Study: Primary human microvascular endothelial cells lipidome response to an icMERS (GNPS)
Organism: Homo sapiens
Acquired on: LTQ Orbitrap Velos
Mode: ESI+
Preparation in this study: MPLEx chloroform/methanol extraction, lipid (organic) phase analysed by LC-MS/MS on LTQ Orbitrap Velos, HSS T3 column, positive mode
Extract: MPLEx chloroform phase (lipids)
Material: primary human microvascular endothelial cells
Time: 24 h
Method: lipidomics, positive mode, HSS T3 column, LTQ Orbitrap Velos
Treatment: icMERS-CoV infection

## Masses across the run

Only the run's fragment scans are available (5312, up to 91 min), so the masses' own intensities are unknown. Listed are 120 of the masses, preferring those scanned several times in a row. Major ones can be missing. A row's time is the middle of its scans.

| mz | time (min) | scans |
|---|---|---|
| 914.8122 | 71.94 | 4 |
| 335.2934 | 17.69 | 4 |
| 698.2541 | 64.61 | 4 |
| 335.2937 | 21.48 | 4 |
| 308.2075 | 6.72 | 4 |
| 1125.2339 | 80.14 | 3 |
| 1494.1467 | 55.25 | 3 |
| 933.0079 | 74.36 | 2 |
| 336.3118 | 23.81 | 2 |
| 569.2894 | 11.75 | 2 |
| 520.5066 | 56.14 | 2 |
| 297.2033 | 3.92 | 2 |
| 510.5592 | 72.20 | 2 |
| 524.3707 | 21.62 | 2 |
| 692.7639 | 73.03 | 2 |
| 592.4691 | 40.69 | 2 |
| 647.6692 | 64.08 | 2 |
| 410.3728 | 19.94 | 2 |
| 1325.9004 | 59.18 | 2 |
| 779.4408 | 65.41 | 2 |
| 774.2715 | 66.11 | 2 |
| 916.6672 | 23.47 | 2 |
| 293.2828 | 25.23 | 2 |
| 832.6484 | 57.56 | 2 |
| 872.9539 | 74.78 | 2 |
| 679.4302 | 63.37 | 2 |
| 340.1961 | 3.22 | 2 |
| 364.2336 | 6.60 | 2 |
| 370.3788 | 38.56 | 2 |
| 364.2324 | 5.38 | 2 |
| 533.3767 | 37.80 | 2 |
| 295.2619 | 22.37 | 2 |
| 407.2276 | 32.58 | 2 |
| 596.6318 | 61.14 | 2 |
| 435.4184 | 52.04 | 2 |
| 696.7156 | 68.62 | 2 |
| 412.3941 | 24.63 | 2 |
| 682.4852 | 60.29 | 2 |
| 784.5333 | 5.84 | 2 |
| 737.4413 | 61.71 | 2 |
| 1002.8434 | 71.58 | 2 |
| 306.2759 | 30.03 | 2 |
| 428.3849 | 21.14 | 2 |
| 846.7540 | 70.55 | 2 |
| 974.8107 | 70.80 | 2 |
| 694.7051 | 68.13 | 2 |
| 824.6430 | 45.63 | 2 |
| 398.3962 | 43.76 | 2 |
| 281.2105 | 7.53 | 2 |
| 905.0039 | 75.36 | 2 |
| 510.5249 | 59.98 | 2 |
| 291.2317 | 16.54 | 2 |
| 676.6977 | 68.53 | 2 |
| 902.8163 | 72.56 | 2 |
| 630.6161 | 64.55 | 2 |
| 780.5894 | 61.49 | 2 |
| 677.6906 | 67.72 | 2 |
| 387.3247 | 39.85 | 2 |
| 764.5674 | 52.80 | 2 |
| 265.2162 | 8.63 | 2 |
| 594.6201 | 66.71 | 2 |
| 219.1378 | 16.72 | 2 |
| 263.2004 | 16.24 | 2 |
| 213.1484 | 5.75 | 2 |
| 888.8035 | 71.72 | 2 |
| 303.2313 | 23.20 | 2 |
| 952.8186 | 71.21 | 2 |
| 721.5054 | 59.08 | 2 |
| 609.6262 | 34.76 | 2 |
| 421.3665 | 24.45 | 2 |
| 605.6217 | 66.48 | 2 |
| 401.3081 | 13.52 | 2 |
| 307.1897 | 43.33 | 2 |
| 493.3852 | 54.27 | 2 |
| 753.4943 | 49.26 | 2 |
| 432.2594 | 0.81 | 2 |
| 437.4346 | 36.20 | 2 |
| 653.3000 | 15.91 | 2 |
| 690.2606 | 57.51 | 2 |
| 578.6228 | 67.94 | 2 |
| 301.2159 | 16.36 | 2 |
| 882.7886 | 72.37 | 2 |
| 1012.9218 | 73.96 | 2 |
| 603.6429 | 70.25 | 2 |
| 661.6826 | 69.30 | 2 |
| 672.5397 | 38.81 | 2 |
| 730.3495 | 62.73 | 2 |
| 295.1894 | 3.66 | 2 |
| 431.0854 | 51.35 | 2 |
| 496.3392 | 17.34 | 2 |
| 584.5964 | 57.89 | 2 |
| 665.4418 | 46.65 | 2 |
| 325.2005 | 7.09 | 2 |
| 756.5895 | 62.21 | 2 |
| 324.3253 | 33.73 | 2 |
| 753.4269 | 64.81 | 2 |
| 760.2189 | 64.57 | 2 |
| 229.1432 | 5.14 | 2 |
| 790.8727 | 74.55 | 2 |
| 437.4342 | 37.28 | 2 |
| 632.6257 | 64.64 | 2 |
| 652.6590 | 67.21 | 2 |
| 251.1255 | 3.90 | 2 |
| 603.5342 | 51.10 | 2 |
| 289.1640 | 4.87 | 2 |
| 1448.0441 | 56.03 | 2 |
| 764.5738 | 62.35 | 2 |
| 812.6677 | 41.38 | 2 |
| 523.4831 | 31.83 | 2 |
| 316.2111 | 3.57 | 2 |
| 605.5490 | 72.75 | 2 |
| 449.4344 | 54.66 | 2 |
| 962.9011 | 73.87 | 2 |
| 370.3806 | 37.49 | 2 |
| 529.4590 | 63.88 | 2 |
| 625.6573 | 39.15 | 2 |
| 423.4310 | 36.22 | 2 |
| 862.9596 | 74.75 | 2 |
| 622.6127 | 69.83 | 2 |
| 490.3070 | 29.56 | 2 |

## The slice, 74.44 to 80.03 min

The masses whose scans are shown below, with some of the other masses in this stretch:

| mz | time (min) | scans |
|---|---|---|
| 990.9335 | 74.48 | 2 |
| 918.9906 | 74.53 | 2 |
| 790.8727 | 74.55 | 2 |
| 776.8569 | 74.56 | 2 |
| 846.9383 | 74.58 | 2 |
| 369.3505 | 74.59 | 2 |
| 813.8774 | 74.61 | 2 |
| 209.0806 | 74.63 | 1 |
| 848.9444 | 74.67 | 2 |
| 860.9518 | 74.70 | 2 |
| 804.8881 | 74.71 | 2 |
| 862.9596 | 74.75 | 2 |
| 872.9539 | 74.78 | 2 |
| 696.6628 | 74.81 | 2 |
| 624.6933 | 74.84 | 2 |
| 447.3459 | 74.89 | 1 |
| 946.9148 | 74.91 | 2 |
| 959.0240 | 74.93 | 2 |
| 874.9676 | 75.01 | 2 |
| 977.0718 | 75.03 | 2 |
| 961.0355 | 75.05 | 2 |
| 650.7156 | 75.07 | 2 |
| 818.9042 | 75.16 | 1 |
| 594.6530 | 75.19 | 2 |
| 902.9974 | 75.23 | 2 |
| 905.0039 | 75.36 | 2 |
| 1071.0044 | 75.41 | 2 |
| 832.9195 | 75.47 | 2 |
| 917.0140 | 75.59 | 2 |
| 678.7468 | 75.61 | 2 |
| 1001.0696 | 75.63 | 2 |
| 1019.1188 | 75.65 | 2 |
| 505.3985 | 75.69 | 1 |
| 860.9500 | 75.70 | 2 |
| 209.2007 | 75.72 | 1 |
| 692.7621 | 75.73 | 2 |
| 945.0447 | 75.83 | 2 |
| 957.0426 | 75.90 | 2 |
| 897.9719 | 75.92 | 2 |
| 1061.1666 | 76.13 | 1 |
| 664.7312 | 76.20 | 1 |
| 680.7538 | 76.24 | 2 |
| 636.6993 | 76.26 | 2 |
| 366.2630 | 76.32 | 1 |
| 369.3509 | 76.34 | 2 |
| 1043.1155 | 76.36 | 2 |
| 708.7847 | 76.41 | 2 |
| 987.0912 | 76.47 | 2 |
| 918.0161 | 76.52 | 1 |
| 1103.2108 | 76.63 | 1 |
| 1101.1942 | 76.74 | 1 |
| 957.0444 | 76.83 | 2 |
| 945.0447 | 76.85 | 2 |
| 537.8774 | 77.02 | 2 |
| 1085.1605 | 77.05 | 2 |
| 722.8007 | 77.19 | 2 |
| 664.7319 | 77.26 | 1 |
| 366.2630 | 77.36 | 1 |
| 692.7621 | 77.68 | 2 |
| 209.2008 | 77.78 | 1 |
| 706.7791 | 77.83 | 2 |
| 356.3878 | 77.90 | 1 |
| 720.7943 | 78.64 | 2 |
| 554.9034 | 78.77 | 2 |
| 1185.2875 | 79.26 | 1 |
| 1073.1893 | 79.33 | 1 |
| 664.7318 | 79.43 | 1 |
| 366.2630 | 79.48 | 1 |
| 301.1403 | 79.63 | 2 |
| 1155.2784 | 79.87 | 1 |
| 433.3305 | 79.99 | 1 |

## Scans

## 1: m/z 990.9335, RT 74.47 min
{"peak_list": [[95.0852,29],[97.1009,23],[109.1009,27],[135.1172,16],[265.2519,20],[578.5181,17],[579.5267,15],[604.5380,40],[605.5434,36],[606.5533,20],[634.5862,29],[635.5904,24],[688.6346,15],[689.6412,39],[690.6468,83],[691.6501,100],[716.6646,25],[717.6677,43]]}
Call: Ion formula probably C63H122NO6+. What was isolated is the M+2 isotope of that ion. Confidence 0.73.

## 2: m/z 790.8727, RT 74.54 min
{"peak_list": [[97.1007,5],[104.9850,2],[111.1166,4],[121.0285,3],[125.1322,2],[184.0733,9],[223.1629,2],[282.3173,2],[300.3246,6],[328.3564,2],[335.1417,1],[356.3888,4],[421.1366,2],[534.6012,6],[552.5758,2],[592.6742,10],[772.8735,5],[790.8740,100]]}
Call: Small ions: 125.1322 C9H17+, 111.1166 C8H15+, 97.1007 C7H13+.

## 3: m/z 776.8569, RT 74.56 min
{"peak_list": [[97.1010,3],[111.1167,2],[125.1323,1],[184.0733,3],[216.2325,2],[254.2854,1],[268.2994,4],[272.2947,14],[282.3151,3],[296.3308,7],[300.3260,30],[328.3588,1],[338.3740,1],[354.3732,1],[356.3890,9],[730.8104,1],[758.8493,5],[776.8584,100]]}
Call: Precursor loses H2O to 758.8493. Small ions: 111.1167 C8H15+, 97.1010 C7H13+.

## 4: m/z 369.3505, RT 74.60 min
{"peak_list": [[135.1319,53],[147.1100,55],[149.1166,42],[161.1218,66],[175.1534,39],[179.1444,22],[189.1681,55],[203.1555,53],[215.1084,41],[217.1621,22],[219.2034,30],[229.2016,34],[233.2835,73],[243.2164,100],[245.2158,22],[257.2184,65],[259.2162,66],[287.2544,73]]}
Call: Composition C27H45+; not identified further. This scan alone may not settle the call. Much of the strong signal is not assigned to this ion.

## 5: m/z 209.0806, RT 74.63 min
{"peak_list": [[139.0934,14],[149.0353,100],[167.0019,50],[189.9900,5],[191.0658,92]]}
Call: C11H13O4+; most likely C11H12O4 as [M+H]+. No structure assigned. Much of the strong signal is not assigned to this ion.

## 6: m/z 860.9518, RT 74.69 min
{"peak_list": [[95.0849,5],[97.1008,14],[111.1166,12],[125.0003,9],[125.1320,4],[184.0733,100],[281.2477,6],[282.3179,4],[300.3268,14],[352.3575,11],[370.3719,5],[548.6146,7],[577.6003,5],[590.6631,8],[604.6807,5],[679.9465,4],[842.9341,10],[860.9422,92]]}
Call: Small ions: 111.1166 C8H15+, 97.1008 C7H13+.

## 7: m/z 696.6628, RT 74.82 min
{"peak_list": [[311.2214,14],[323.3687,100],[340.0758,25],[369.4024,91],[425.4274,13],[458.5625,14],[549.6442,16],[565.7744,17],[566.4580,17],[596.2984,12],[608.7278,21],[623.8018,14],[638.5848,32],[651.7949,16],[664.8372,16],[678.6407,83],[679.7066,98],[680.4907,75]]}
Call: Ion formula probably C47H86NO2+.

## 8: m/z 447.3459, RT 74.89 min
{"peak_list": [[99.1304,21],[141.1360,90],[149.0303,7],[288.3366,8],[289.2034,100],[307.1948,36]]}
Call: Ion formula probably C28H47O4+. Much of the strong signal is not assigned to this ion.

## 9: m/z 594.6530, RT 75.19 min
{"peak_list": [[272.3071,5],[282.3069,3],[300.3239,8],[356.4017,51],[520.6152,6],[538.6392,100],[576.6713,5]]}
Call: Ion formula probably C40H84NO+. This scan alone may not settle the call.

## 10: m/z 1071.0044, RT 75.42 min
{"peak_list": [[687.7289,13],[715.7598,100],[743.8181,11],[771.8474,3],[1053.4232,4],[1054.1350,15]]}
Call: Composition C69H132NO6+; not identified further. This scan alone may not settle the call.

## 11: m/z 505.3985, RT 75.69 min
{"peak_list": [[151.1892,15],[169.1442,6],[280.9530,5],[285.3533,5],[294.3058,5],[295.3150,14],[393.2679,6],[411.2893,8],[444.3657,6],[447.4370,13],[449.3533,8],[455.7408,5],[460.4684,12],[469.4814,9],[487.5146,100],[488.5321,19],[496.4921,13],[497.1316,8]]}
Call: Ion formula probably C30H53N2O4+. This scan alone may not settle the call. Much of the strong signal is not assigned to this ion.

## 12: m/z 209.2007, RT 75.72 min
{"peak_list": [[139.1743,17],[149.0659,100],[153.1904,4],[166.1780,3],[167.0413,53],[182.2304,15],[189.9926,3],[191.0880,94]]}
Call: Composition C13H25N2+; not identified further. This scan alone may not settle the call. Much of the strong signal is not assigned to this ion.

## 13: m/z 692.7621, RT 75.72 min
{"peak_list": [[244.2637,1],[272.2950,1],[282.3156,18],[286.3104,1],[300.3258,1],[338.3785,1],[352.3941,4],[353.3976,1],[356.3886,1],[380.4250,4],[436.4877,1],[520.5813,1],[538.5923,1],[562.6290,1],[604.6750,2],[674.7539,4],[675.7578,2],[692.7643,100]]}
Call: C47H98NO+ fits the precursor's mass; [M+H]+ of C47H97NO. Structure not assigned.
Assigned peaks: 692.7643: C47H98NO+ precursor | 674.7539: C47H96N+ (H2O lost) | 604.6750: C42H86N+ (C5H12O lost) | 562.6290: C39H80N+ | 538.5923: C36H76NO+ | 520.5813: C36H74N+ | 436.4877: C30H62N+ | 380.4250: C26H54N+ | 356.3886: C23H50NO+ | 352.3941: C24H50N+ | 338.3785: C23H48N+ | 286.3104: C18H40NO+ | 282.3156: C19H40N+ | 272.2950: C17H38NO+

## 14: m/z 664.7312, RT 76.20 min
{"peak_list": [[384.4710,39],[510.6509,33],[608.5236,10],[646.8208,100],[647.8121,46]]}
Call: Likely inorganic or metal-containing ion. Confidence 0.65.

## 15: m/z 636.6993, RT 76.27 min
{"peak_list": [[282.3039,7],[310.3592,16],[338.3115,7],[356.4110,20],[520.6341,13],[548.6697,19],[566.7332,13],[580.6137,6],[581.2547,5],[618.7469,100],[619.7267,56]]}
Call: Likely inorganic or metal-containing ion. Confidence 0.65.

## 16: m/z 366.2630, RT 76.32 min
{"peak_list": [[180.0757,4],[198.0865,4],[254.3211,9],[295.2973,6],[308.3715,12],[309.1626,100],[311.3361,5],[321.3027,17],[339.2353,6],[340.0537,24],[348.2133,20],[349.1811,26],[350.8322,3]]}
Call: Ion formula probably C21H36NO4+. Much of the strong signal is not assigned to this ion.

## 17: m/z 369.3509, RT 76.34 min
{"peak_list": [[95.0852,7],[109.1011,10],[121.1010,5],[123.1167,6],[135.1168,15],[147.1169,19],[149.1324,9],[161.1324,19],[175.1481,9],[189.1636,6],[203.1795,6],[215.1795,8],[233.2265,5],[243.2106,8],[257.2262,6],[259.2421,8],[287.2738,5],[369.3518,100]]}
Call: Composition C27H45+; not identified further. Confidence 1.00. Class: Steroids and steroid derivatives.
Assigned peaks: 369.3518: C27H45+ precursor | 287.2738: C21H35+ (C6H10 lost) | 259.2421: C19H31+ | 257.2262: C19H29+ | 243.2106: C18H27+ | 233.2265: C17H29+ | 215.1795: C16H23+ | 203.1795: C15H23+ | 189.1636: C14H21+ | 175.1481: C13H19+ | 161.1324: C12H17+ | 149.1324: C11H17+ | 147.1169: C11H15+ | 135.1168: C10H15+ | 123.1167: C9H15+ | 121.1010: C9H13+ | 109.1011: C8H13+ | 95.0852: C7H11+

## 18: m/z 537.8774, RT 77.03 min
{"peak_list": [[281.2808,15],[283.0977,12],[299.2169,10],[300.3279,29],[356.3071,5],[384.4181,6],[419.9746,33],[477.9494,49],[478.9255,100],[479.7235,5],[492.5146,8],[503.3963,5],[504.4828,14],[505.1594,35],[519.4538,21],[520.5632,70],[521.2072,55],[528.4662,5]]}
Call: Likely inorganic or metal-containing ion. This scan alone may not settle the call. Confidence 0.78.

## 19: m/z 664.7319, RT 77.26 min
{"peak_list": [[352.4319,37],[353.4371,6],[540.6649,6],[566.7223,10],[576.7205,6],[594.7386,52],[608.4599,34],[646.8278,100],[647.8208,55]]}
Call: Likely inorganic or metal-containing ion. Confidence 0.80.

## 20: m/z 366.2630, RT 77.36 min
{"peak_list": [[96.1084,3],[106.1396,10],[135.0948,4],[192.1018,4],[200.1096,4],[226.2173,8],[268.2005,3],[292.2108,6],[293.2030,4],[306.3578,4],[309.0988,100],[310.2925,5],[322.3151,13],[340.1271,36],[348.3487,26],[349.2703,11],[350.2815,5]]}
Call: Ion formula probably C21H36NO4+. Much of the strong signal is not assigned to this ion.

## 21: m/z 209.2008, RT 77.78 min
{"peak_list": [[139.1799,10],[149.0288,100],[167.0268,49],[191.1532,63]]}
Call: Composition C13H25N2+; not identified further. This scan alone may not settle the call. Much of the strong signal is not assigned to this ion.

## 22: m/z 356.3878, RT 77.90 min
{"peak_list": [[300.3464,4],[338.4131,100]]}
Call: Ion formula probably C23H50NO+. This scan alone may not settle the call.

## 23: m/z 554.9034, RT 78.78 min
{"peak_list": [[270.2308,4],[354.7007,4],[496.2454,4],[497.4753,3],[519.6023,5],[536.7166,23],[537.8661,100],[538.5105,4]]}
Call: Likely inorganic or metal-containing ion. This scan alone may not settle the call. Confidence 0.74.

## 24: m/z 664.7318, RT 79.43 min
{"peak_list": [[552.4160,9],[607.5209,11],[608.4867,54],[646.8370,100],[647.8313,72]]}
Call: Likely inorganic or metal-containing ion. Confidence 0.80.

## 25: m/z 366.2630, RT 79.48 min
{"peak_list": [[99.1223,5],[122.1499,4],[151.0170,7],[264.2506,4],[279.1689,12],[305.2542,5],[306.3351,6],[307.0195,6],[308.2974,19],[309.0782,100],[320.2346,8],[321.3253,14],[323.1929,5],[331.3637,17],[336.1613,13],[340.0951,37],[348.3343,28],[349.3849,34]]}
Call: Ion formula probably C21H36NO4+. Much of the strong signal is not assigned to this ion.

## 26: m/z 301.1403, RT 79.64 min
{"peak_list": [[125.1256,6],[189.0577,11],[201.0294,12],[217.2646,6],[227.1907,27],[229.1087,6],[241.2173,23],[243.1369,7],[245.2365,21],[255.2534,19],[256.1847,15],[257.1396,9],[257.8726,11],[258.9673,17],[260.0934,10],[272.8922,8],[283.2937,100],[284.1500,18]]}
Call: Ion formula probably C16H22NaO4+. This scan alone may not settle the call. Much of the strong signal is not assigned to this ion.

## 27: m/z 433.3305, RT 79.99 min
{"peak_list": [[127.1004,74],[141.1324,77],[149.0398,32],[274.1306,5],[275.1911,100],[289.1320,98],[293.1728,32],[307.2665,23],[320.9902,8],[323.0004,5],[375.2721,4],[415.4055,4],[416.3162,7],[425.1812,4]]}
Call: Composition C27H45O4+; not identified further. This scan alone may not settle the call. Much of the strong signal is not assigned to this ion.

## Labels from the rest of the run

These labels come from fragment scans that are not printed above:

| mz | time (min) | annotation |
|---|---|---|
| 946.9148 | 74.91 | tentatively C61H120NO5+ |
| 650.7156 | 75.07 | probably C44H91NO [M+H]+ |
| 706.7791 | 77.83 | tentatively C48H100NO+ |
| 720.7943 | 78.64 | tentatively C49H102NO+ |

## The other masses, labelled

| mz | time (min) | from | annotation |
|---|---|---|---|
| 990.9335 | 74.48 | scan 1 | perhaps an isotope peak of C63H122NO6+ |
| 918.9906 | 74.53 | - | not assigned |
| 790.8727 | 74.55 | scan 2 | not assigned |
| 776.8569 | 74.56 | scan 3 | not assigned |
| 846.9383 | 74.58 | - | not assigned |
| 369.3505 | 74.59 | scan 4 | probably C27H45+ (the spectrum may be mixed) |
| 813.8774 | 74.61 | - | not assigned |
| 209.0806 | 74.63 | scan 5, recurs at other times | probably C11H12O4 [M+H]+ (the spectrum may be mixed) (perhaps background, or a peak's tail) |
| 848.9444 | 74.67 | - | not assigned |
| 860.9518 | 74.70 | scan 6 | not assigned |
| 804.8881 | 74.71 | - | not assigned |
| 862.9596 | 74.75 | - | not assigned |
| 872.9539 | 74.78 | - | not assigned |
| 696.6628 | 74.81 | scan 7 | tentatively C47H86NO2+ |
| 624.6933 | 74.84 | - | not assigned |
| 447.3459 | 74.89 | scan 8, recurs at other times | tentatively C28H47O4+ (the spectrum may be mixed) (perhaps background, or a peak's tail) |
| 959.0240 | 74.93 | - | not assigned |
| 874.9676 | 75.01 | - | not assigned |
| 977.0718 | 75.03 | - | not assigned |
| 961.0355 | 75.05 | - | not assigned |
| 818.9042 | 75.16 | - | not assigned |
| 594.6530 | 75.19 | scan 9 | tentatively C40H84NO+ |
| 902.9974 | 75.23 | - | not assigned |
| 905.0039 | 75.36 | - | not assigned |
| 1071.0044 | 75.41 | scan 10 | probably C69H132NO6+ |
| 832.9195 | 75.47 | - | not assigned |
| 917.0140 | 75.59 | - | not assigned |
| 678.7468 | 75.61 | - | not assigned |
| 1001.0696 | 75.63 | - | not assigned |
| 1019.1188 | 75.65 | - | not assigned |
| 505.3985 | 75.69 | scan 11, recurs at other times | tentatively C30H53N2O4+ (the spectrum may be mixed) (perhaps background, or a peak's tail) |
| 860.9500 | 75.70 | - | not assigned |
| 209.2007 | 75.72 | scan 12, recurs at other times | probably C13H25N2+ (the spectrum may be mixed) (perhaps background, or a peak's tail) |
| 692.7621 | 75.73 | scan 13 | probably C47H97NO [M+H]+ |
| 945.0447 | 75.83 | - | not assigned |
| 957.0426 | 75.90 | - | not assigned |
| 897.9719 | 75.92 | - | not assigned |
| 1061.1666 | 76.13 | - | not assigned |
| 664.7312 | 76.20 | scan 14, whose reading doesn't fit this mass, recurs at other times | not assigned (perhaps background, or a peak's tail) |
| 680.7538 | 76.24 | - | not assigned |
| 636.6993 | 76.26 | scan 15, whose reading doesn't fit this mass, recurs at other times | not assigned (perhaps background, or a peak's tail) |
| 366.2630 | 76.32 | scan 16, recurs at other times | tentatively C21H36NO4+ (the spectrum may be mixed) (perhaps background, or a peak's tail) |
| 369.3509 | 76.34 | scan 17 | C27H45+ |
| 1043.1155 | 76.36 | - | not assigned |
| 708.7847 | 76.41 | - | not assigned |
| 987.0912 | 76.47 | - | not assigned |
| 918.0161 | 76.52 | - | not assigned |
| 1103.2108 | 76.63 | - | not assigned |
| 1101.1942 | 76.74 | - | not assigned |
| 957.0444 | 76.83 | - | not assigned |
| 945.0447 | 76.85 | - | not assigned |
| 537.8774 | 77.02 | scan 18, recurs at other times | probably an inorganic or metal-containing ion (perhaps background, or a peak's tail) |
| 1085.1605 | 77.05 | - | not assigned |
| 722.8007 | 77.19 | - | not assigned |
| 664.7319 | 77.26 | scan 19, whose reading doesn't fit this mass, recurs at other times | not assigned (perhaps background, or a peak's tail) |
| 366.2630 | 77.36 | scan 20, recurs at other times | tentatively C21H36NO4+ (the spectrum may be mixed) (perhaps background, or a peak's tail) |
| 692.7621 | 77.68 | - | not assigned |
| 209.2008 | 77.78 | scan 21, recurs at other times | probably C13H25N2+ (the spectrum may be mixed) (perhaps background, or a peak's tail) |
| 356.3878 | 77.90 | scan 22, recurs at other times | tentatively C23H50NO+ (perhaps background, or a peak's tail) |
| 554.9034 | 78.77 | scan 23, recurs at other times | probably an inorganic or metal-containing ion (perhaps background, or a peak's tail) |
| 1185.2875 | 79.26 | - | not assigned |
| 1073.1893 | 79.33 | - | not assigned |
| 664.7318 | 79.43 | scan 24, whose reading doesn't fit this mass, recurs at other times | not assigned (perhaps background, or a peak's tail) |
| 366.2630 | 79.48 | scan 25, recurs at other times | tentatively C21H36NO4+ (the spectrum may be mixed) (perhaps background, or a peak's tail) |
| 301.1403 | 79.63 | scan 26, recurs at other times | tentatively C16H22NaO4+ (the spectrum may be mixed) (perhaps background, or a peak's tail) |
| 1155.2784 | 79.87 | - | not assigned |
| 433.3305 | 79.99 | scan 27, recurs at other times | probably C27H45O4+ (the spectrum may be mixed) (perhaps background, or a peak's tail) |